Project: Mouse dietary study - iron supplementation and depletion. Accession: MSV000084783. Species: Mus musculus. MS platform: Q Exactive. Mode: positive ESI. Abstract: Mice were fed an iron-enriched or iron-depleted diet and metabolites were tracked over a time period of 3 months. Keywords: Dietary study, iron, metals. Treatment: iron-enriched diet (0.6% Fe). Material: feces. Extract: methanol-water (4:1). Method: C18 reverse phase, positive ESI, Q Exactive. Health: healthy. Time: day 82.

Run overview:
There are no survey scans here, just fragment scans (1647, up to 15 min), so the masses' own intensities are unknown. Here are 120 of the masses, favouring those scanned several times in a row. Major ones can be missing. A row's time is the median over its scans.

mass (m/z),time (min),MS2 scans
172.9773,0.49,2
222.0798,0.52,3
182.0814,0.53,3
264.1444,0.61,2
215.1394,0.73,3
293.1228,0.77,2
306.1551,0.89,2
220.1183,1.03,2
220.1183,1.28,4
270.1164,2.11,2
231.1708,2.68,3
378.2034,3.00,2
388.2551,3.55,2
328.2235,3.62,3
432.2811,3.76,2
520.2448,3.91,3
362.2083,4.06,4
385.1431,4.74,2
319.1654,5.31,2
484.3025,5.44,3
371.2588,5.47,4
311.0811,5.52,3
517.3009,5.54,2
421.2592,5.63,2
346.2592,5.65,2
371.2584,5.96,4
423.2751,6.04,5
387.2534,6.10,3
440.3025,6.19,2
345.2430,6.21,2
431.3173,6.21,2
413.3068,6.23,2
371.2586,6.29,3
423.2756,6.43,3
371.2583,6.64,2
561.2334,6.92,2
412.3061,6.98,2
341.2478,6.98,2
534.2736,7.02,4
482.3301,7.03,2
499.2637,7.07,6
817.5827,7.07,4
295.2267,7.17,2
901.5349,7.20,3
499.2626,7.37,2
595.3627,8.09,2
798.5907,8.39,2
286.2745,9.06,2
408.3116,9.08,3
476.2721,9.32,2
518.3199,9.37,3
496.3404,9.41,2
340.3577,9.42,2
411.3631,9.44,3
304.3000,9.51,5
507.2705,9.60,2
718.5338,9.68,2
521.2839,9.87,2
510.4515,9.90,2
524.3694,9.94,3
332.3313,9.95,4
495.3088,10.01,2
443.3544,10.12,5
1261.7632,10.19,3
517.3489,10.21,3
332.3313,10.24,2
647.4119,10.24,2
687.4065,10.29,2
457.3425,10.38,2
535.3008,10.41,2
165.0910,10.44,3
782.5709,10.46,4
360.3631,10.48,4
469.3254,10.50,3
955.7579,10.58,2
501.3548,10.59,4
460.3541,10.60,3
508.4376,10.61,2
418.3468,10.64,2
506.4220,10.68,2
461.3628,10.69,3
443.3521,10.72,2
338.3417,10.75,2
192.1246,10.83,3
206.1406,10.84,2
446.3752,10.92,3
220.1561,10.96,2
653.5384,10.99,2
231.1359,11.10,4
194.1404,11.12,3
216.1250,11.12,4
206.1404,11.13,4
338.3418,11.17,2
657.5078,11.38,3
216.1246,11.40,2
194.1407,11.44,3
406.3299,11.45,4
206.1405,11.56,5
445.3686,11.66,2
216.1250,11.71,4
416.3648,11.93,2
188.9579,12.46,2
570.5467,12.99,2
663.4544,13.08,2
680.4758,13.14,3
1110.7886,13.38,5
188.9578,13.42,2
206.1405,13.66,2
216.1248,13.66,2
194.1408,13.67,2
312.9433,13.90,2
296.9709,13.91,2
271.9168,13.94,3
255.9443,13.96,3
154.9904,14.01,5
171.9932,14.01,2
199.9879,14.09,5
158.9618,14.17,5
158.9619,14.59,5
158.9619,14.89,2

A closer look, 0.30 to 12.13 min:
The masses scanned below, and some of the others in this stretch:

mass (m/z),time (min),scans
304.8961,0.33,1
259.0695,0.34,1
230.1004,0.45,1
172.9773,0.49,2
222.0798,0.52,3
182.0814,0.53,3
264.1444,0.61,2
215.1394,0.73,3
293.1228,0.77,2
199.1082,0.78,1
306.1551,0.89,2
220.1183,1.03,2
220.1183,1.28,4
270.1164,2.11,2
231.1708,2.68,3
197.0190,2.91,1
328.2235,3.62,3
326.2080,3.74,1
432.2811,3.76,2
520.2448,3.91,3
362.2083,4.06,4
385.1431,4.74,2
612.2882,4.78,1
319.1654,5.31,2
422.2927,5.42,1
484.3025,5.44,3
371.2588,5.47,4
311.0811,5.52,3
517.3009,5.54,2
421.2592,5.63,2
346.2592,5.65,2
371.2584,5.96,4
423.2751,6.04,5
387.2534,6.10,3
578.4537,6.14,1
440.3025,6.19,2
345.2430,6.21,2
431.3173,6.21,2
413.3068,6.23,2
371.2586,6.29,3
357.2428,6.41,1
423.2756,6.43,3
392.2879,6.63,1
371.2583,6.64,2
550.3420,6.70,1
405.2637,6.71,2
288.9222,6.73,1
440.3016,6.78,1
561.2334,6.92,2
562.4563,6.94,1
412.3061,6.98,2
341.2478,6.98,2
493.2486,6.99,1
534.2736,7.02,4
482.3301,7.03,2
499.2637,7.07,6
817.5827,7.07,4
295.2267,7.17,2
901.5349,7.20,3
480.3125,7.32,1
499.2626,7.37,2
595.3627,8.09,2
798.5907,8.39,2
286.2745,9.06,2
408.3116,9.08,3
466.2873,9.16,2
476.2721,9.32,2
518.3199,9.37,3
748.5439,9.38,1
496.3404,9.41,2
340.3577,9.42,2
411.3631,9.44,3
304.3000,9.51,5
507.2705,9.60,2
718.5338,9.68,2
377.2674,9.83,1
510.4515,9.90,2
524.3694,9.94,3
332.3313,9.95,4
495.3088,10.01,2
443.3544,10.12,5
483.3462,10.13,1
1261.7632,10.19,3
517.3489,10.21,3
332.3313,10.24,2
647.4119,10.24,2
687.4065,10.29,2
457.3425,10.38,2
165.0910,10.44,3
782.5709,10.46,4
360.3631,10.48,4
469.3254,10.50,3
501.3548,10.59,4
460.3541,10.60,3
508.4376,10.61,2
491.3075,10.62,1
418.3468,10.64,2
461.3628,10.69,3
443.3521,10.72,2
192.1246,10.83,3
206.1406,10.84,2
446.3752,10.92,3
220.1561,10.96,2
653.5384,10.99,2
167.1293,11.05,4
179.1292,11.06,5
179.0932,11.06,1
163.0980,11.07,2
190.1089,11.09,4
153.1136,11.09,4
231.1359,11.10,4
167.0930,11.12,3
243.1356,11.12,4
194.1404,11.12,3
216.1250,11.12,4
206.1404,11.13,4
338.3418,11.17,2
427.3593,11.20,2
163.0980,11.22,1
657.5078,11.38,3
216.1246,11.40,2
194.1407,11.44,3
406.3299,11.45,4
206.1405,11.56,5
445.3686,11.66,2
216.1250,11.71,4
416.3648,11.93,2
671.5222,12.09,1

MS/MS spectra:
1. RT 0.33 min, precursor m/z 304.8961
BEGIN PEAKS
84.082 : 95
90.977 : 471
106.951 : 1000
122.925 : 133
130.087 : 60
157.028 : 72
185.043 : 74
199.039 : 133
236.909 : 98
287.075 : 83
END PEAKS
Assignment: Likely inorganic or metal-containing ion. Confidence 0.80.

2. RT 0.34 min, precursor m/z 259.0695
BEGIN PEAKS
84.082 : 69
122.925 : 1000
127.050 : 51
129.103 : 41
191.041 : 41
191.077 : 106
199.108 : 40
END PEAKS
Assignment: Low-mass fragments fit 127.050 C5H7N2O2+, 84.082 C5H10N+. Formula: undetermined. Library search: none.

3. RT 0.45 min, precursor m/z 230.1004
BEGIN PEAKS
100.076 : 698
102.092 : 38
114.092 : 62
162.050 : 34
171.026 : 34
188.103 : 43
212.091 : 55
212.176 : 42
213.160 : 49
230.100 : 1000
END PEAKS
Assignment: Low-mass fragments fit 114.092 C6H12NO+, 102.092 C5H12NO+, 100.076 C5H10NO+. Candidate ion formulas, none certain: C8H17NNaO5+, score 0.17. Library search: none.

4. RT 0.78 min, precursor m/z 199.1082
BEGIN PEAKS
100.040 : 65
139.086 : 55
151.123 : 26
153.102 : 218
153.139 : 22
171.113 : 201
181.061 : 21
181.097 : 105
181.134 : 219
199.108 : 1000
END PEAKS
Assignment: Composition C9H15N2O3+; not identified further. Confidence 0.99. Class: Carboxylic acids and derivatives.
Annotated peaks: 100.040 C4H6NO2+ loss of C5H9NO; 139.086 C7H11N2O+ loss of C2H4O2; 153.102 C8H13N2O+ loss of CH2O2; 171.113 C8H15N2O2+ loss of CO; 181.097 C9H13N2O2+ loss of H2O; 199.108 C9H15N2O3+ precursor

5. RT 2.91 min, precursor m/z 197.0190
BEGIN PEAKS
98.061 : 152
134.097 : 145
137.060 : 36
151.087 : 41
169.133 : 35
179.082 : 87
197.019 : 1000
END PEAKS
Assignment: Formula: undetermined. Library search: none.

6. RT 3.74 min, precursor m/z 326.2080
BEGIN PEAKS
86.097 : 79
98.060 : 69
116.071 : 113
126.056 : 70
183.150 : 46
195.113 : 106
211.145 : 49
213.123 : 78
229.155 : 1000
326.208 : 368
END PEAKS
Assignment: C16H28N3O4+; most likely C16H27N3O4 as [M+H]+. No structure assigned. Confidence 0.95. Class: Polypeptides.
Ranked candidates for C16H27N3O4 [M+H]+: Pro-Ile-Pro, CCC(C)C(NC(=O)C1CCCN1)C(=O)N1CCCC1C(=O)O, p=0.20; Pro-Pro-Ile, CCC(C)C(NC(=O)C1CCCN1C(=O)C1CCCN1)C(=O)O, p=0.11; Pro-Leu-Pro, CC(C)CC(NC(=O)C1CCCN1)C(=O)N1CCCC1C(=O)O, p=0.08; Pro-Pro-Leu, CC(C)CC(NC(=O)C1CCCN1C(=O)C1CCCN1)C(=O)O, p=0.05; other, p=0.56
Annotated peaks: 86.097 C5H12N+; 98.060 C5H8NO+; 116.071 C5H10NO2+; 126.056 C6H8NO2+; 183.150 C10H19N2O+; 195.113 C10H15N2O2+; 211.145 C11H19N2O2+; 213.123 C10H17N2O3+; 229.155 C11H21N2O3+ loss of C5H7NO; 326.208 C16H28N3O4+ precursor

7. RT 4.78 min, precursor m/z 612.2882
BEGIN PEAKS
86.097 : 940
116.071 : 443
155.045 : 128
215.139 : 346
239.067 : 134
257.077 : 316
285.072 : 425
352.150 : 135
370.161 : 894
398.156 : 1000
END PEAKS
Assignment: Low-mass fragments fit 155.045 C6H7N2O3+, 116.071 C5H10NO2+, 86.097 C5H12N+. Formula: undetermined. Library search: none.

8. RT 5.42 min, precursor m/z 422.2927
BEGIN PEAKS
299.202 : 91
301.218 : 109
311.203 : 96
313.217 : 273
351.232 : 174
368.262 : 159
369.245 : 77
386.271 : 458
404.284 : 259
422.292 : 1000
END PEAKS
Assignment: Mass differences fit H2O to 404.284, 3 H2O to 368.262. Formula: undetermined. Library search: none.

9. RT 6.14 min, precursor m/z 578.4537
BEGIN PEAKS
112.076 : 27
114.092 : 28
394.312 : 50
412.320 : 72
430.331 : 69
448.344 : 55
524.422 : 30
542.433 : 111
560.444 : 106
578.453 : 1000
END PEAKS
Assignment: C33H60N3O5+; most likely C33H59N3O5 as [M+H]+. No structure assigned. Confidence 0.93. Class: Steroids and steroid derivatives.
Ranked candidates for C33H59N3O5 [M+H]+: CC(=O)NCCCCNCCCNC(=O)CCC(C)C1CCC2C3C(O)C(O)C4CC(O)CCC4(C)C3CCC12C, p=0.25; N-acetyl-spermidine-CA, CC(=O)NCCCCNCCCNC(=O)CCC(C)C1CCC2C3C(O)CC4CC(O)CCC4(C)C3CC(O)C12C, p=0.17; CC(=O)NCCCNCCCCNC(=O)CCC(C)C1CCC2C3C(O)CC4CC(O)CCC4(C)C3CC(O)C12C (in silico), p=0.11; other, p=0.47
Annotated peaks: 112.076 C6H10NO+; 114.092 C6H12NO+; 430.331 C27H44NO3+; 448.344 C27H46NO4+; 524.422 C33H54N3O2+ loss of 3 H2O; 542.433 C33H56N3O3+ loss of 2 H2O; 560.444 C33H58N3O4+ loss of H2O; 578.453 C33H60N3O5+ precursor

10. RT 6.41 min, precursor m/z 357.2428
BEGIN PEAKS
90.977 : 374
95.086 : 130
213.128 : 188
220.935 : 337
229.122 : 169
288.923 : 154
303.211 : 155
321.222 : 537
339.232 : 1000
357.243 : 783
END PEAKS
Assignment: C23H33O3+; most likely C23H36O5 as [M+H-2H2O]+. No structure assigned. Confidence 0.79. Class: Steroids and steroid derivatives.
Ranked candidates: CC(CC(=O)O)C1CCC2C3C(=O)CC4CC(O)CCC4(C)C3CC(O)C12C as [M+H-2H2O]+, p=0.45; CC(CC(=O)O)C1CCC2C3C(=O)CC4CC(=O)CCC4(C)C3CCC12C as [M+H-H2O]+, p=0.07; CC12CCC(O)CC1CC(=O)C1C2CC(O)C2(C)C(CCCC(=O)O)CCC12 as [M+H-2H2O]+, p=0.03; other, p=0.45
Annotated peaks: 95.086 C7H11+; 213.128 C15H17O+; 229.122 C15H17O2+; 303.211 C23H27+ loss of 3 H2O; 321.222 C23H29O+ loss of 2 H2O; 339.232 C23H31O2+ loss of H2O; 357.243 C23H33O3+ precursor

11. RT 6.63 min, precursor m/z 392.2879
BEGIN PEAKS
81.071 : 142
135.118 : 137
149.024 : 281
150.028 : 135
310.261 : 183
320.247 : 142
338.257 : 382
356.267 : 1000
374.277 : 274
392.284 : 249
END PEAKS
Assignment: Composition C24H39O4+; not identified further. What was isolated is the M+1 isotope of that ion.

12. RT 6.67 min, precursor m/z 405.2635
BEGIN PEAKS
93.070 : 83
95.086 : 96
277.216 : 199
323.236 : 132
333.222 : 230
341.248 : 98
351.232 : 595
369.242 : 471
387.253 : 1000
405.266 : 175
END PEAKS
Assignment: C24H37O5+; most likely C24H36O5 as [M+H]+. No structure assigned. Confidence 0.84.
Ranked candidates for C24H36O5 [M+H]+: 12alpha-hydroxy-3,7-diketocholanic acid, CC(CCC(=O)O)C1CCC2C3C(=O)CC4CC(=O)CCC4(C)C3CC(O)C12C, p=0.15; 3alpha,12alpha-Dihydroxy-6-oxo-5beta-chol-7-en-24-oic Acid, CC(CCC(=O)O)C1CCC2C3=CC(=O)C4CC(O)CCC4(C)C3CC(O)C21C, p=0.09; 6,7-diketolithocholic acid, CC(CCC(=O)O)C1CCC2C3C(=O)C(=O)C4CC(O)CCC4(C)C3CCC12C, p=0.04; 3alpha-Hydroxy-1,7-dioxo-5beta-cholan-24-oic Acid, CC(CCC(=O)O)C1CCC2C3C(=O)CC4CC(O)CC(=O)C4(C)C3CCC12C, p=0.04; 2beta,3beta-Dihydroxy-6-oxo-5alpha-chol-7-en-24-oic acid, CC(CCC(=O)O)C1CCC2C3=CC(=O)C4CC(O)C(O)CC4(C)C3CCC21C, p=0.03; other, p=0.65
Annotated peaks: 93.070 C7H9+; 95.086 C7H11+; 277.216 C18H29O2+; 333.222 C24H29O+; 341.248 C23H33O2+ loss of CH2O2 + H2O; 351.232 C24H31O2+ loss of 3 H2O; 387.253 C24H35O4+ loss of H2O; 405.266 C24H37O5+ precursor

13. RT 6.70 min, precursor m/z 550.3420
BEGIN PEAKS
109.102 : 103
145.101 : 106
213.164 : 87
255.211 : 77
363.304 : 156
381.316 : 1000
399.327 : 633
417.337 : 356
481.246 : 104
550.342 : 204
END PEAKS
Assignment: C27H52NO8S+; most likely C27H48O8S as [M+NH4]+. No structure assigned.

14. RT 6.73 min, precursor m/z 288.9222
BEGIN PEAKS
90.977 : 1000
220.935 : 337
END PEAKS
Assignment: Likely inorganic or metal-containing ion. This scan alone may not settle the call. Confidence 0.78.

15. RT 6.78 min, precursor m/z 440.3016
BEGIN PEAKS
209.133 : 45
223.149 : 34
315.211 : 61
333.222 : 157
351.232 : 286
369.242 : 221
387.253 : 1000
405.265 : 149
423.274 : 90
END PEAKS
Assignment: C24H42NO6+; most likely C24H38O6 as [M+NH4]+. No structure assigned. Confidence 0.88. Class: Steroids and steroid derivatives.
Ranked candidates for C24H38O6 [M+NH4]+: CC(CCC(=O)O)C1CCC2C3C(=O)C(O)C4CC(O)CCC4(C)C3CC(O)C12C, p=0.15; CC(CCC(=O)O)C1CCC2C3C(O)CC4CC(O)CCC4(C)C3C(=O)C(O)C12C, p=0.11; CC(CCC(=O)O)C1CCC2C3C(O)CC4CC(=O)C(O)CC4(C)C3CC(O)C12C, p=0.05; other, p=0.69
Annotated peaks: 209.133 C16H17+; 351.232 C24H31O2+; 369.242 C24H33O3+; 387.253 C24H35O4+ loss of 2 H2O + NH3; 405.265 C24H37O5+ loss of H2O + NH3; 423.274 C24H39O6+ loss of NH3

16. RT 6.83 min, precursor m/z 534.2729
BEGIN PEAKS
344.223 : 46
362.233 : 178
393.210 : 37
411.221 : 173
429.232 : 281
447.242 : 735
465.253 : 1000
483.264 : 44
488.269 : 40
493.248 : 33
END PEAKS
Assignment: Candidate ion formulas, none certain: C32H37N3NaO3+, score 0.12. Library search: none.

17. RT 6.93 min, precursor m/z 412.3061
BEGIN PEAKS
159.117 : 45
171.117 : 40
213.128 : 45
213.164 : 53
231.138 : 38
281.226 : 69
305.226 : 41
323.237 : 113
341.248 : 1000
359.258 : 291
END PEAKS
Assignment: [M+NH4]+ of C23H38O5; best candidate, uncertain: Norcholic acid, CC(CC(=O)O)C1CCC2C3C(O)CC4CC(O)CCC4(C)C3CC(O)C12C. Confidence 0.53. Class: Steroids and steroid derivatives.
Ranked candidates for C23H38O5 [M+NH4]+: Norcholic acid, CC(CC(=O)O)C1CCC2C3C(O)CC4CC(O)CCC4(C)C3CC(O)C12C, p=0.53; CC(CCC(=O)O)C1CCC2C1C(O)CC1C2C(O)CC2CC(O)CCC21C, p=0.08; CC(CCC(=O)O)C1CCC2C3C(O)CC4CC(O)CCC4C3CC(O)C12C, p=0.05; Noravicholic acid, CC(CC(=O)O)C1C(O)CC2C3C(O)CC4CC(O)CCC4(C)C3CCC21C, p=0.04; CC(CCC(=O)O)C1C(O)CC2C1CCC1C2C(O)CC2CC(O)CCC21C, p=0.04; other, p=0.26
Annotated peaks: 159.117 C12H15+; 213.128 C15H17O+; 213.164 C16H21+; 281.226 C21H29+; 323.237 C23H31O+; 341.248 C23H33O2+; 359.258 C23H35O3+ loss of 2 H2O + NH3

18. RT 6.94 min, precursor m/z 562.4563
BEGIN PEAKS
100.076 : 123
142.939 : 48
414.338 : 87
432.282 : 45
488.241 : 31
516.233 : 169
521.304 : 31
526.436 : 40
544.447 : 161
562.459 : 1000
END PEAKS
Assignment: Composition C33H60N3O4+; not identified further.

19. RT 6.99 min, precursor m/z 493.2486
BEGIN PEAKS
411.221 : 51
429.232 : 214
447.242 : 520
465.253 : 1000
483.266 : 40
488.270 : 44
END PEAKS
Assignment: Candidate ion formulas, none certain: C23H43O7P2+, score 0.30. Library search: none.

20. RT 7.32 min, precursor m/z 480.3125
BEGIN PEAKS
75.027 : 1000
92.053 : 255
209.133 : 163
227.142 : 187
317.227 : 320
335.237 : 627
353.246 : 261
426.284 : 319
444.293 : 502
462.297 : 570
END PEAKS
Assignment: Tentatively CSCCNC(=O)CCC(C)C1CCC2C3C(=O)CC4CC(O)CCC4(C)C3CC(O)C12C or a related isomer (C27H45NO4S, [M+H]+). Confidence 0.52. Class: Steroids and steroid derivatives.
Ranked candidates for C27H45NO4S [M+H]+: CSCCNC(=O)CCC(C)C1CCC2C3C(=O)CC4CC(O)CCC4(C)C3CC(O)C12C, p=0.32; other, p=0.68
Annotated peaks: 75.027 C3H7S+; 92.053 C3H10NS+; 209.133 C16H17+; 317.227 C24H29+; 335.237 C24H31O+; 426.284 C27H40NOS+ loss of 3 H2O; 444.293 C27H42NO2S+ loss of 2 H2O

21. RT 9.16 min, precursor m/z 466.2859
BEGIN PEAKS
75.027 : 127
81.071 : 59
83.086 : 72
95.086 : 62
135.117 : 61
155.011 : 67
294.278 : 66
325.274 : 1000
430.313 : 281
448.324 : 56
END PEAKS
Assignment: Low-mass fragments fit 135.117 C10H15+, 95.086 C7H11+, 83.086 C6H11+, 81.071 C6H9+. Formula: undetermined. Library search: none.

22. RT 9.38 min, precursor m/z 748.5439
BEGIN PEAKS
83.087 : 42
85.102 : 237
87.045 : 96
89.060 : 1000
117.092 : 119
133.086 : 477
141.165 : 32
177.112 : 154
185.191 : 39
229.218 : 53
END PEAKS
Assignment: C36H78NO14+; most likely C36H74O14 as [M+NH4]+. No structure assigned. Confidence 0.77. Class: Organooxygen compounds.
Ranked candidates for C36H74O14 [M+NH4]+: CCCCCCCCCCOCCOCCOCCOCCOCCOCCOCCOCCOCCOCCOCCOCCOCCO, p=0.48; other, p=0.52
Annotated peaks: 83.087 C6H11+; 85.102 C6H13+; 87.045 C4H7O2+; 89.060 C4H9O2+; 117.092 C6H13O2+; 133.086 C6H13O3+; 177.112 C8H17O4+; 229.218 C14H29O2+

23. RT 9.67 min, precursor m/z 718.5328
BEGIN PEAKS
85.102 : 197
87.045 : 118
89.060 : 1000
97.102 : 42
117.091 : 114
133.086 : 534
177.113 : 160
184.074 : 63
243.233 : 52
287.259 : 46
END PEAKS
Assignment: Tentatively CCCCCCCCCCCOCCOCCOCCOCCOCCOCCOCCOCCOCCOCCOCCOCCO or a related isomer (C35H72O13, [M+NH4]+). Confidence 0.65.
Annotated peaks: 85.102 C6H13+; 87.045 C4H7O2+; 89.060 C4H9O2+; 97.102 C7H13+; 117.091 C6H13O2+; 133.086 C6H13O3+; 177.113 C8H17O4+; 243.233 C15H31O2+; 287.259 C17H35O3+

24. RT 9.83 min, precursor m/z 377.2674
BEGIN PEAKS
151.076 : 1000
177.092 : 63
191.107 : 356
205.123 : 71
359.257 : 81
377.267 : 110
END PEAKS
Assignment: Likely 9'-Carboxy-gamma-chromanol, Cc1c(O)cc2c(c1C)OC(C)(CCCC(C)CCCC(C)C(=O)O)CC2 (C23H36O4, [M+H]+). Confidence 0.70. Class: Benzopyrans.
Ranked candidates for C23H36O4 [M+H]+: 9'-Carboxy-gamma-chromanol, Cc1c(O)cc2c(c1C)OC(C)(CCCC(C)CCCC(C)C(=O)O)CC2, p=0.70; other, p=0.30
Annotated peaks: 151.076 C9H11O2+; 177.092 C11H13O2+; 191.107 C12H15O2+ (*C1(C)CCc2cc(O)c(C)c(C)c2O1); 205.123 C13H17O2+ (*CC1(C)CCc2cc(O)c(C)c(C)c2O1); 377.267 C23H37O4+ precursor

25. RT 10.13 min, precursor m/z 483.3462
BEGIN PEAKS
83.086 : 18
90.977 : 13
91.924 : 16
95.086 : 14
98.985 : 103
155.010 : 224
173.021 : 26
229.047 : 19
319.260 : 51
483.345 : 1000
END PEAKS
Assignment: Low-mass fragments fit 95.086 C7H11+, 83.086 C6H11+. Candidate ion formulas, none certain: C24H52O7P+, score 0.13; C29H48NaO4+, score 0.10. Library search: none.

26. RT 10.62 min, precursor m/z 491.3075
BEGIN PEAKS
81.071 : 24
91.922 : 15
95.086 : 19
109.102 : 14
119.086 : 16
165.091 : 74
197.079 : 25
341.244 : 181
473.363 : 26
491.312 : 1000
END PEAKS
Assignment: Low-mass fragments fit 119.086 C9H11+, 109.102 C8H13+, 95.086 C7H11+, 81.071 C6H9+. Formula: undetermined. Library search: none.

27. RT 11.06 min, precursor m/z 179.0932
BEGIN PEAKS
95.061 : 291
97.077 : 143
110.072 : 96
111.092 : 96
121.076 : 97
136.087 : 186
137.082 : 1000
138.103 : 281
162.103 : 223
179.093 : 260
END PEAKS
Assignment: Composition C8H11N4O+; not identified further. Confidence 0.98.
Annotated peaks: 95.061 C5H7N2+ loss of C3H4N2O; 97.077 C5H9N2+ loss of C3H2N2O; 110.072 C5H8N3+ loss of C3H3NO; 111.092 C6H11N2+ loss of C2N2O; 121.076 C7H9N2+ loss of CH2N2O; 136.087 C7H10N3+ loss of HNCO; 137.082 C6H9N4+ loss of C2H2O; 179.093 C8H11N4O+ precursor

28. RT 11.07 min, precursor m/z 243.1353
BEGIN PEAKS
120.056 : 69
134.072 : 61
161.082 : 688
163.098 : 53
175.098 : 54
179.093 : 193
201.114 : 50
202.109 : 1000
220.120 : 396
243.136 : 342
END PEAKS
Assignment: Composition C12H15N6+; not identified further. This ion alone may not settle the call. Confidence 0.97.
Annotated peaks: 120.056 C6H6N3+; 134.072 C7H8N3+; 161.082 C8H9N4+ loss of C4H6N2; 163.098 C8H11N4+ loss of C4H4N2; 175.098 C9H11N4+ loss of C3H4N2; 201.114 C11H13N4+ loss of CH2N2; 202.109 C10H12N5+ loss of C2H3N; 243.136 C12H15N6+ precursor

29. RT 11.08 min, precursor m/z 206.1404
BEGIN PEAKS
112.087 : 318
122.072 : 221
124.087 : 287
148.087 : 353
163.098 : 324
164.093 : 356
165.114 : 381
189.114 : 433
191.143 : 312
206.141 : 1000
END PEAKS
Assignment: Composition C10H16N5+; not identified further. Confidence 0.97.
Annotated peaks: 112.087 C5H10N3+ loss of C5H6N2; 122.072 C6H8N3+ loss of C4H8N2; 124.087 C6H10N3+ loss of C4H6N2; 148.087 C8H10N3+ loss of C2H6N2; 163.098 C8H11N4+ loss of C2H5N; 164.093 C7H10N5+ loss of C3H6; 165.114 C8H13N4+ loss of C2H3N; 189.114 C10H13N4+ loss of NH3; 206.141 C10H16N5+ precursor

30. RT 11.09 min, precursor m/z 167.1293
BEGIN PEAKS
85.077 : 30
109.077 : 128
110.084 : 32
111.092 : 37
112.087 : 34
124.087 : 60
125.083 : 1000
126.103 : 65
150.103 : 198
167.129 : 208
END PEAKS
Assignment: C8H15N4+; most likely C8H14N4 as [M+H]+. No structure assigned. Confidence 0.89.
Annotated peaks: 109.077 C6H9N2+ loss of C2H6N2; 124.087 C6H10N3+ loss of C2H5N; 125.083 C5H9N4+ loss of C3H6; 126.103 C6H12N3+ loss of C2H3N; 150.103 C8H12N3+ loss of NH3; 167.129 C8H15N4+ precursor

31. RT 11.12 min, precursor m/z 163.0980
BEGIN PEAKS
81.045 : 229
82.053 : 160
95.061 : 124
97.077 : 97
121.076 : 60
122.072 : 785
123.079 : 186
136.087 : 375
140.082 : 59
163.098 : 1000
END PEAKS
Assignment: Composition C8H11N4+; not identified further. Confidence 1.00.
Annotated peaks: 81.045 C4H5N2+ loss of C4H6N2; 95.061 C5H7N2+ loss of C3H4N2; 97.077 C5H9N2+ loss of C3H2N2; 121.076 C7H9N2+ loss of CH2N2; 122.072 C6H8N3+ loss of C2H3N; 123.079 C6H9N3+•; 136.087 C7H10N3+ loss of HCN; 163.098 C8H11N4+ precursor

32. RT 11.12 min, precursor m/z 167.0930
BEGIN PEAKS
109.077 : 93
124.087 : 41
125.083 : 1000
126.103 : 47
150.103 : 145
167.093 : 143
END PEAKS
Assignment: C7H11N4O+; most likely C7H10N4O as [M+H]+. No structure assigned. Confidence 0.93. Class: Organonitrogen compounds.
Ranked candidates for C7H10N4O [M+H]+: CC(=O)Nc1nc(C)nc(C)n1 (in silico), p=0.06; CC(=O)Nc1nnc(C)c(C)n1 (in silico), p=0.05; N-[6-(methylamino)pyrimidin-4-yl]acetamide, CNc1cc(NC(C)=O)ncn1, p=0.04; other, p=0.85
Annotated peaks: 109.077 C6H9N2+ loss of CH2N2O; 124.087 C6H10N3+ loss of HNCO; 125.083 C5H9N4+ loss of C2H2O; 167.093 C7H11N4O+ precursor

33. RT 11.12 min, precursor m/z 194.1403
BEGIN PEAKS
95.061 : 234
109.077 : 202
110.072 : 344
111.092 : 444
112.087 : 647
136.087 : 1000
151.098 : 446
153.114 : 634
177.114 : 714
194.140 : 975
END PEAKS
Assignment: Composition C9H16N5+; not identified further. Confidence 1.00.
Annotated peaks: 95.061 C5H7N2+ loss of C4H9N3; 109.077 C6H9N2+ loss of C3H7N3; 110.072 C5H8N3+ loss of C4H8N2; 111.092 C6H11N2+ loss of C3H5N3; 112.087 C5H10N3+ loss of C4H6N2; 136.087 C7H10N3+ loss of C2H6N2; 151.098 C7H11N4+ loss of C2H5N; 153.114 C7H13N4+ loss of C2H3N; 194.140 C9H16N5+ precursor

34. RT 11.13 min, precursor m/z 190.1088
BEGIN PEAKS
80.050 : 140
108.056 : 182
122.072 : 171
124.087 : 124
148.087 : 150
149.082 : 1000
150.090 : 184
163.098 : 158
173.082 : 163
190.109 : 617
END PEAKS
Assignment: Composition C9H12N5+; not identified further. Confidence 0.99.
Annotated peaks: 80.050 C5H6N+; 108.056 C5H6N3+ loss of C4H6N2; 122.072 C6H8N3+ loss of C3H4N2; 124.087 C6H10N3+ loss of C3H2N2; 148.087 C8H10N3+ loss of CH2N2; 149.082 C7H9N4+ loss of C2H3N; 150.090 C7H10N4+•; 163.098 C8H11N4+ loss of HCN; 173.082 C9H9N4+ loss of NH3; 190.109 C9H12N5+ precursor

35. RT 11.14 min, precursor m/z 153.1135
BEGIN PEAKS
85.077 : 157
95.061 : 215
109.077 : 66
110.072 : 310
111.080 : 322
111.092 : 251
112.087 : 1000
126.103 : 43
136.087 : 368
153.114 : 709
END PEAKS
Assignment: Composition C7H13N4+; not identified further. Confidence 1.00.
Annotated peaks: 85.077 C4H9N2+ loss of C3H4N2; 95.061 C5H7N2+ loss of C2H6N2; 109.077 C6H9N2+ loss of CH4N2; 110.072 C5H8N3+ loss of C2H5N; 111.092 C6H11N2+ loss of CH2N2; 112.087 C5H10N3+ loss of C2H3N; 126.103 C6H12N3+ loss of HCN; 136.087 C7H10N3+ loss of NH3; 153.114 C7H13N4+ precursor

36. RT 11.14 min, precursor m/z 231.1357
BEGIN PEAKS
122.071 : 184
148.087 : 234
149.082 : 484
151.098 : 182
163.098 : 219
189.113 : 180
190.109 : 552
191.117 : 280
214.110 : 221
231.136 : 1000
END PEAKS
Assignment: Composition C11H15N6+; not identified further. This ion alone may not settle the call. Confidence 0.97.
Annotated peaks: 122.071 C6H8N3+; 148.087 C8H10N3+ loss of C3H5N3; 149.082 C7H9N4+ loss of C4H6N2; 151.098 C7H11N4+ loss of C4H4N2; 163.098 C8H11N4+ loss of C3H4N2; 189.113 C10H13N4+ loss of CH2N2; 190.109 C9H12N5+ loss of C2H3N; 191.117 C9H13N5+•; 214.110 C11H12N5+ loss of NH3; 231.136 C11H15N6+ precursor

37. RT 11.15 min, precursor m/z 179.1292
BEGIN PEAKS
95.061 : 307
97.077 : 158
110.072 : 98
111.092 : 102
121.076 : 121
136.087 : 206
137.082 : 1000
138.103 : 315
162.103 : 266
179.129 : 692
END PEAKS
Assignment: Composition C9H15N4+; not identified further. Confidence 0.99.
Annotated peaks: 95.061 C5H7N2+ loss of C4H8N2; 97.077 C5H9N2+ loss of C4H6N2; 110.072 C5H8N3+ loss of C4H7N; 111.092 C6H11N2+ loss of C3H4N2; 121.076 C7H9N2+ loss of C2H6N2; 136.087 C7H10N3+ loss of C2H5N; 137.082 C6H9N4+ loss of C3H6; 138.103 C7H12N3+ loss of C2H3N; 162.103 C9H12N3+ loss of NH3; 179.129 C9H15N4+ precursor

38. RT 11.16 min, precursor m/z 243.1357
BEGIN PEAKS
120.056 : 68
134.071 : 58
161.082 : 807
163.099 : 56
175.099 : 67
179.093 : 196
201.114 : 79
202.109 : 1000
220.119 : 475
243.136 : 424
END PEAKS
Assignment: Composition C12H15N6+; not identified further. This ion alone may not settle the call. Confidence 0.97.
Annotated peaks: 120.056 C6H6N3+; 134.071 C7H8N3+; 161.082 C8H9N4+ loss of C4H6N2; 163.099 C8H11N4+ loss of C4H4N2; 175.099 C9H11N4+ loss of C3H4N2; 201.114 C11H13N4+ loss of CH2N2; 202.109 C10H12N5+ loss of C2H3N; 243.136 C12H15N6+ precursor

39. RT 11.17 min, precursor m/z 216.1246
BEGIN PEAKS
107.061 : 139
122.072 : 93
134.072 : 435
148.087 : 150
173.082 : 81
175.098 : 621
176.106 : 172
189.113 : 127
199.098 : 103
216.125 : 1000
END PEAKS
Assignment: Composition C11H14N5+; not identified further. Confidence 1.00.
Annotated peaks: 107.061 C6H7N2+; 122.072 C6H8N3+ loss of C5H6N2; 134.072 C7H8N3+ loss of C4H6N2; 148.087 C8H10N3+ loss of C3H4N2; 173.082 C9H9N4+ loss of C2H5N; 175.098 C9H11N4+ loss of C2H3N; 176.106 C9H12N4+•; 189.113 C10H13N4+ loss of HCN; 199.098 C11H11N4+ loss of NH3; 216.125 C11H14N5+ precursor

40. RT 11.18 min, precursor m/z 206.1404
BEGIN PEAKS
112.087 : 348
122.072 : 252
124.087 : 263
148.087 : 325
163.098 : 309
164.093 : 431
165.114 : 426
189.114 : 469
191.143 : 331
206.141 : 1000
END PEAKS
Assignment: Composition C10H16N5+; not identified further. Confidence 0.97.
Annotated peaks: 112.087 C5H10N3+ loss of C5H6N2; 122.072 C6H8N3+ loss of C4H8N2; 124.087 C6H10N3+ loss of C4H6N2; 148.087 C8H10N3+ loss of C2H6N2; 163.098 C8H11N4+ loss of C2H5N; 164.093 C7H10N5+ loss of C3H6; 165.114 C8H13N4+ loss of C2H3N; 189.114 C10H13N4+ loss of NH3; 206.141 C10H16N5+ precursor

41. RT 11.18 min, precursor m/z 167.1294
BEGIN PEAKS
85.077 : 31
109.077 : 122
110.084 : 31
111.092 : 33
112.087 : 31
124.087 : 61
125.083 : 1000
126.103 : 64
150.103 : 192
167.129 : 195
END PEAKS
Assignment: C8H15N4+; most likely C8H14N4 as [M+H]+. No structure assigned. Confidence 0.89.
Annotated peaks: 109.077 C6H9N2+ loss of C2H6N2; 124.087 C6H10N3+ loss of C2H5N; 125.083 C5H9N4+ loss of C3H6; 126.103 C6H12N3+ loss of C2H3N; 150.103 C8H12N3+ loss of NH3; 167.129 C8H15N4+ precursor

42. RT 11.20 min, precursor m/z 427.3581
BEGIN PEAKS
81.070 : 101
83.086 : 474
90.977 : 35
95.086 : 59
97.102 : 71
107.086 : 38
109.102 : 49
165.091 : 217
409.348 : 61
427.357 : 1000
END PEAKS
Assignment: Tentative composition C29H47O2+. Confidence 0.86.
Annotated peaks: 81.070 C6H9+; 83.086 C6H11+; 95.086 C7H11+; 97.102 C7H13+; 107.086 C8H11+; 109.102 C8H13+; 165.091 C10H13O2+; 409.348 C29H45O+ loss of H2O; 427.357 C29H47O2+ precursor

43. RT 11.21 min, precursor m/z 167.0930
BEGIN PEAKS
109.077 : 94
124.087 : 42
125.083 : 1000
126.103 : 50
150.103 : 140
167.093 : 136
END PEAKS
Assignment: C7H11N4O+; most likely C7H10N4O as [M+H]+. No structure assigned. Confidence 0.94. Class: Organonitrogen compounds.
Ranked candidates for C7H10N4O [M+H]+: CC(=O)Nc1nc(C)nc(C)n1 (in silico), p=0.06; CC(=O)Nc1nnc(C)c(C)n1 (in silico), p=0.05; N-[6-(methylamino)pyrimidin-4-yl]acetamide, CNc1cc(NC(C)=O)ncn1, p=0.04; other, p=0.85
Annotated peaks: 109.077 C6H9N2+ loss of CH2N2O; 124.087 C6H10N3+ loss of HNCO; 125.083 C5H9N4+ loss of C2H2O; 167.093 C7H11N4O+ precursor

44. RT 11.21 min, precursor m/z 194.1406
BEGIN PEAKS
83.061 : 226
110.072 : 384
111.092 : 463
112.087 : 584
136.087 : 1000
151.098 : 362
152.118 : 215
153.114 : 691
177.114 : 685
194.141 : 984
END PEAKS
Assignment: Composition C9H16N5+; not identified further. Confidence 1.00.
Annotated peaks: 83.061 C4H7N2+; 110.072 C5H8N3+ loss of C4H8N2; 111.092 C6H11N2+ loss of C3H5N3; 112.087 C5H10N3+ loss of C4H6N2; 136.087 C7H10N3+ loss of C2H6N2; 151.098 C7H11N4+ loss of C2H5N; 152.118 C8H14N3+ loss of CH2N2; 153.114 C7H13N4+ loss of C2H3N; 194.141 C9H16N5+ precursor

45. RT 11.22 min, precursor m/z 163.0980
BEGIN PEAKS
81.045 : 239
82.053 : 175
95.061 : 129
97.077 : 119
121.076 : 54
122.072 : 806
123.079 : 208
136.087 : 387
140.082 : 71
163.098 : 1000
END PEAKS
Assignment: Composition C8H11N4+; not identified further. Confidence 1.00.
Annotated peaks: 81.045 C4H5N2+ loss of C4H6N2; 95.061 C5H7N2+ loss of C3H4N2; 97.077 C5H9N2+ loss of C3H2N2; 121.076 C7H9N2+ loss of CH2N2; 122.072 C6H8N3+ loss of C2H3N; 123.079 C6H9N3+•; 136.087 C7H10N3+ loss of HCN; 163.098 C8H11N4+ precursor

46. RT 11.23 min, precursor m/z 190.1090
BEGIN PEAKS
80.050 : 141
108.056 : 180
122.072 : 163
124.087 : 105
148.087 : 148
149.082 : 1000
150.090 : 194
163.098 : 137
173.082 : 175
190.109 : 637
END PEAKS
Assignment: Composition C9H12N5+; not identified further. Confidence 0.99.
Annotated peaks: 80.050 C5H6N+; 108.056 C5H6N3+ loss of C4H6N2; 122.072 C6H8N3+ loss of C3H4N2; 124.087 C6H10N3+ loss of C3H2N2; 148.087 C8H10N3+ loss of CH2N2; 149.082 C7H9N4+ loss of C2H3N; 150.090 C7H10N4+•; 163.098 C8H11N4+ loss of HCN; 173.082 C9H9N4+ loss of NH3; 190.109 C9H12N5+ precursor

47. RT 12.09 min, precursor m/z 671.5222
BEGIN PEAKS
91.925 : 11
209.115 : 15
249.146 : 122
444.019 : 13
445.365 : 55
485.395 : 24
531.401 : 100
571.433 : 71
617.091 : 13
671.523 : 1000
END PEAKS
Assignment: Candidate ion formulas, none certain: C37H71N2O8+, score 0.09. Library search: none.

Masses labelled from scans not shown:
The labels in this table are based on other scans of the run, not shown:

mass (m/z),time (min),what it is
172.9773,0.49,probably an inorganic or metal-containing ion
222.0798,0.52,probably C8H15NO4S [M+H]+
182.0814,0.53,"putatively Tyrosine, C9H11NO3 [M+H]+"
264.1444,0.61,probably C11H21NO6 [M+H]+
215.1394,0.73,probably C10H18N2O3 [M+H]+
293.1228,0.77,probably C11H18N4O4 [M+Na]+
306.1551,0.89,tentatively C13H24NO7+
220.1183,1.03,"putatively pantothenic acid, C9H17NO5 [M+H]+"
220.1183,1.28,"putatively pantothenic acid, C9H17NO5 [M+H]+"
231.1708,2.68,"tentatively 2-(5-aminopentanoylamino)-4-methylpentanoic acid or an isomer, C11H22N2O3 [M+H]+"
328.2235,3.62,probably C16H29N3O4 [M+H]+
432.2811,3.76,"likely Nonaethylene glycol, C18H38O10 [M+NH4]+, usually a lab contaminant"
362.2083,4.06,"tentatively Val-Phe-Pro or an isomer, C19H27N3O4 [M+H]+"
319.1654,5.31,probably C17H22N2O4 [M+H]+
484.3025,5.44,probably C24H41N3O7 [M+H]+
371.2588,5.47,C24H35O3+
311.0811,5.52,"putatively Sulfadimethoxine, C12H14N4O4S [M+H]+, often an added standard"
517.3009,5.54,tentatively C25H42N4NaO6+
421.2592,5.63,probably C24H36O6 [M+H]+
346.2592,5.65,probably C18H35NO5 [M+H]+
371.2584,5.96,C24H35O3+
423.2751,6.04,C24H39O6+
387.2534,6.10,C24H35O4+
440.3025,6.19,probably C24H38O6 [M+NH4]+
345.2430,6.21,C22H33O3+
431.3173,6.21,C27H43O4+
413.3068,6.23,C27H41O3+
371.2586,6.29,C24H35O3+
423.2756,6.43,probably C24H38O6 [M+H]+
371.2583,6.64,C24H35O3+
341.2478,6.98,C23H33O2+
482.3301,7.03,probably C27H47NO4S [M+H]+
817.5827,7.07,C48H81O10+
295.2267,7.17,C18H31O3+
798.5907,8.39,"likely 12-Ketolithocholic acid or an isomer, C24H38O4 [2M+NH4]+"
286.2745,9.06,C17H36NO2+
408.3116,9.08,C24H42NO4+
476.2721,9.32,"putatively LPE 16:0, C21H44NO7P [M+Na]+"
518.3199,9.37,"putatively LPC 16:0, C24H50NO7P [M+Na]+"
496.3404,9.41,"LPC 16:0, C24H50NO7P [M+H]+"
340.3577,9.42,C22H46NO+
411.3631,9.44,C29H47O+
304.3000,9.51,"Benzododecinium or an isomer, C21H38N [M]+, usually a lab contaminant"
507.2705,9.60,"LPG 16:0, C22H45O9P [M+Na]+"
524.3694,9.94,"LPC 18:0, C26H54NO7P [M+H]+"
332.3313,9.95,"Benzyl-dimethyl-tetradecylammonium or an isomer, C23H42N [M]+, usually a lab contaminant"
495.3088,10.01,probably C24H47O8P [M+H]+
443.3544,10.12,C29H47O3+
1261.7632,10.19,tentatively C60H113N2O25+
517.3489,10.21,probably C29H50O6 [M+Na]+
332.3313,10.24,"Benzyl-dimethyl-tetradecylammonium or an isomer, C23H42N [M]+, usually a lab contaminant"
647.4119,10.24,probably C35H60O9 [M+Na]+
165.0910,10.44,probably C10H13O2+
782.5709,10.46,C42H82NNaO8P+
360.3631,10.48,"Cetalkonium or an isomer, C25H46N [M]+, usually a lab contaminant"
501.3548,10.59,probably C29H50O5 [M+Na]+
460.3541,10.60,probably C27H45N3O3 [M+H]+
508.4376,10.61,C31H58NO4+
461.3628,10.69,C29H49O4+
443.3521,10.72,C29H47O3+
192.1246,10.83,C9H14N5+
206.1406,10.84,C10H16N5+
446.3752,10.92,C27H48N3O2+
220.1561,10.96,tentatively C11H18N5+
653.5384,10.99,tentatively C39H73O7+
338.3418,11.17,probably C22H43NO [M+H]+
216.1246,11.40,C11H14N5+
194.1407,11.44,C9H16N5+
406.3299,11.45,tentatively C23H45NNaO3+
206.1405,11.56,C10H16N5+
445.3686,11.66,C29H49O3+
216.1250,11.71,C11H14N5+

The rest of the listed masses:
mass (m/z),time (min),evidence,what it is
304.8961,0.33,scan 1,probably an inorganic or metal-containing ion
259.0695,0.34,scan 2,unlabelled
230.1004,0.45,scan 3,unlabelled
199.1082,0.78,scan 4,C9H15N2O3+
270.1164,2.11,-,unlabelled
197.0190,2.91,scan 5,unlabelled
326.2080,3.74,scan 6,probably C16H27N3O4 [M+H]+
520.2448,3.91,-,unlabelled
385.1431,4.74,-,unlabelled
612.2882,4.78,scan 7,unlabelled
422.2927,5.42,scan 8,unlabelled
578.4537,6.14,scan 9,probably C33H59N3O5 [M+H]+
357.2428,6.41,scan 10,probably C23H36O5 [M+H-2H2O]+
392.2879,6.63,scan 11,perhaps an isotope peak of C24H39O4+
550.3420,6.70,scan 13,probably C27H48O8S [M+NH4]+
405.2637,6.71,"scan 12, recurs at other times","probably C24H36O5 [M+H]+ (perhaps background, or a peak's tail)"
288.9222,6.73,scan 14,probably an inorganic or metal-containing ion
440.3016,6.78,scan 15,probably C24H38O6 [M+NH4]+
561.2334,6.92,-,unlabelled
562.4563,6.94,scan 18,probably C33H60N3O4+
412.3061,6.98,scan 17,"tentatively Norcholic acid, C23H38O5 [M+NH4]+"
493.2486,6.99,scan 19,unlabelled
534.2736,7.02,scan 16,unlabelled
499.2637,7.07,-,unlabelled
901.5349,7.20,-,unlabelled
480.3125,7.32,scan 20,"tentatively CSCCNC(=O)CCC(C)C1CCC2C3C(=O)CC4CC(O)CCC4(C)C3CC(O)C12C or an isomer, C27H45NO4S [M+H]+"
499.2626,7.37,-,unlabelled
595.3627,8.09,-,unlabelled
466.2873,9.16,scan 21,unlabelled
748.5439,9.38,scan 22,"probably C36H74O14 [M+NH4]+, in a PEG-type series, so probably a contaminant"
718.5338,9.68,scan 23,"tentatively CCCCCCCCCCCOCCOCCOCCOCCOCCOCCOCCOCCOCCOCCOCCOCCO or an isomer, C35H72O13 [M+NH4]+, usually a lab contaminant"
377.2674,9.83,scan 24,"likely 9'-Carboxy-gamma-chromanol, C23H36O4 [M+H]+"
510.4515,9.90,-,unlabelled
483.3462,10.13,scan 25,unlabelled
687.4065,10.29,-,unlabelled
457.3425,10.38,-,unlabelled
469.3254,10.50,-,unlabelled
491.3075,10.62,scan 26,unlabelled
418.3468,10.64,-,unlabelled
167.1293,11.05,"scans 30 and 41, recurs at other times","probably C8H14N4 [M+H]+ (perhaps background, or a peak's tail)"
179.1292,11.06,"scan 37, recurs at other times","C9H15N4+ (perhaps background, or a peak's tail)"
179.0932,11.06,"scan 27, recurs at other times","C8H11N4O+ (perhaps background, or a peak's tail)"
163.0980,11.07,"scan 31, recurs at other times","C8H11N4+ (perhaps background, or a peak's tail)"
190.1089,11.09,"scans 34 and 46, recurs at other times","C9H12N5+ (perhaps background, or a peak's tail)"
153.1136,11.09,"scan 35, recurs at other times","C7H13N4+ (perhaps background, or a peak's tail)"
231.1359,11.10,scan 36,probably C11H15N6+
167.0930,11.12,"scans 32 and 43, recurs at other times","probably C7H10N4O [M+H]+ (perhaps background, or a peak's tail)"
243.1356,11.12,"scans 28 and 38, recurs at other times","probably C12H15N6+ (perhaps background, or a peak's tail)"
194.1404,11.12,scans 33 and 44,C9H16N5+
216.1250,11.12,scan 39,C11H14N5+
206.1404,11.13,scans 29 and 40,C10H16N5+
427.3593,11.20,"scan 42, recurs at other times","tentatively C29H47O2+ (perhaps background, or a peak's tail)"
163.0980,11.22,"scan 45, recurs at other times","C8H11N4+ (perhaps background, or a peak's tail)"
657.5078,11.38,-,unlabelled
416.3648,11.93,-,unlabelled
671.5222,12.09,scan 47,unlabelled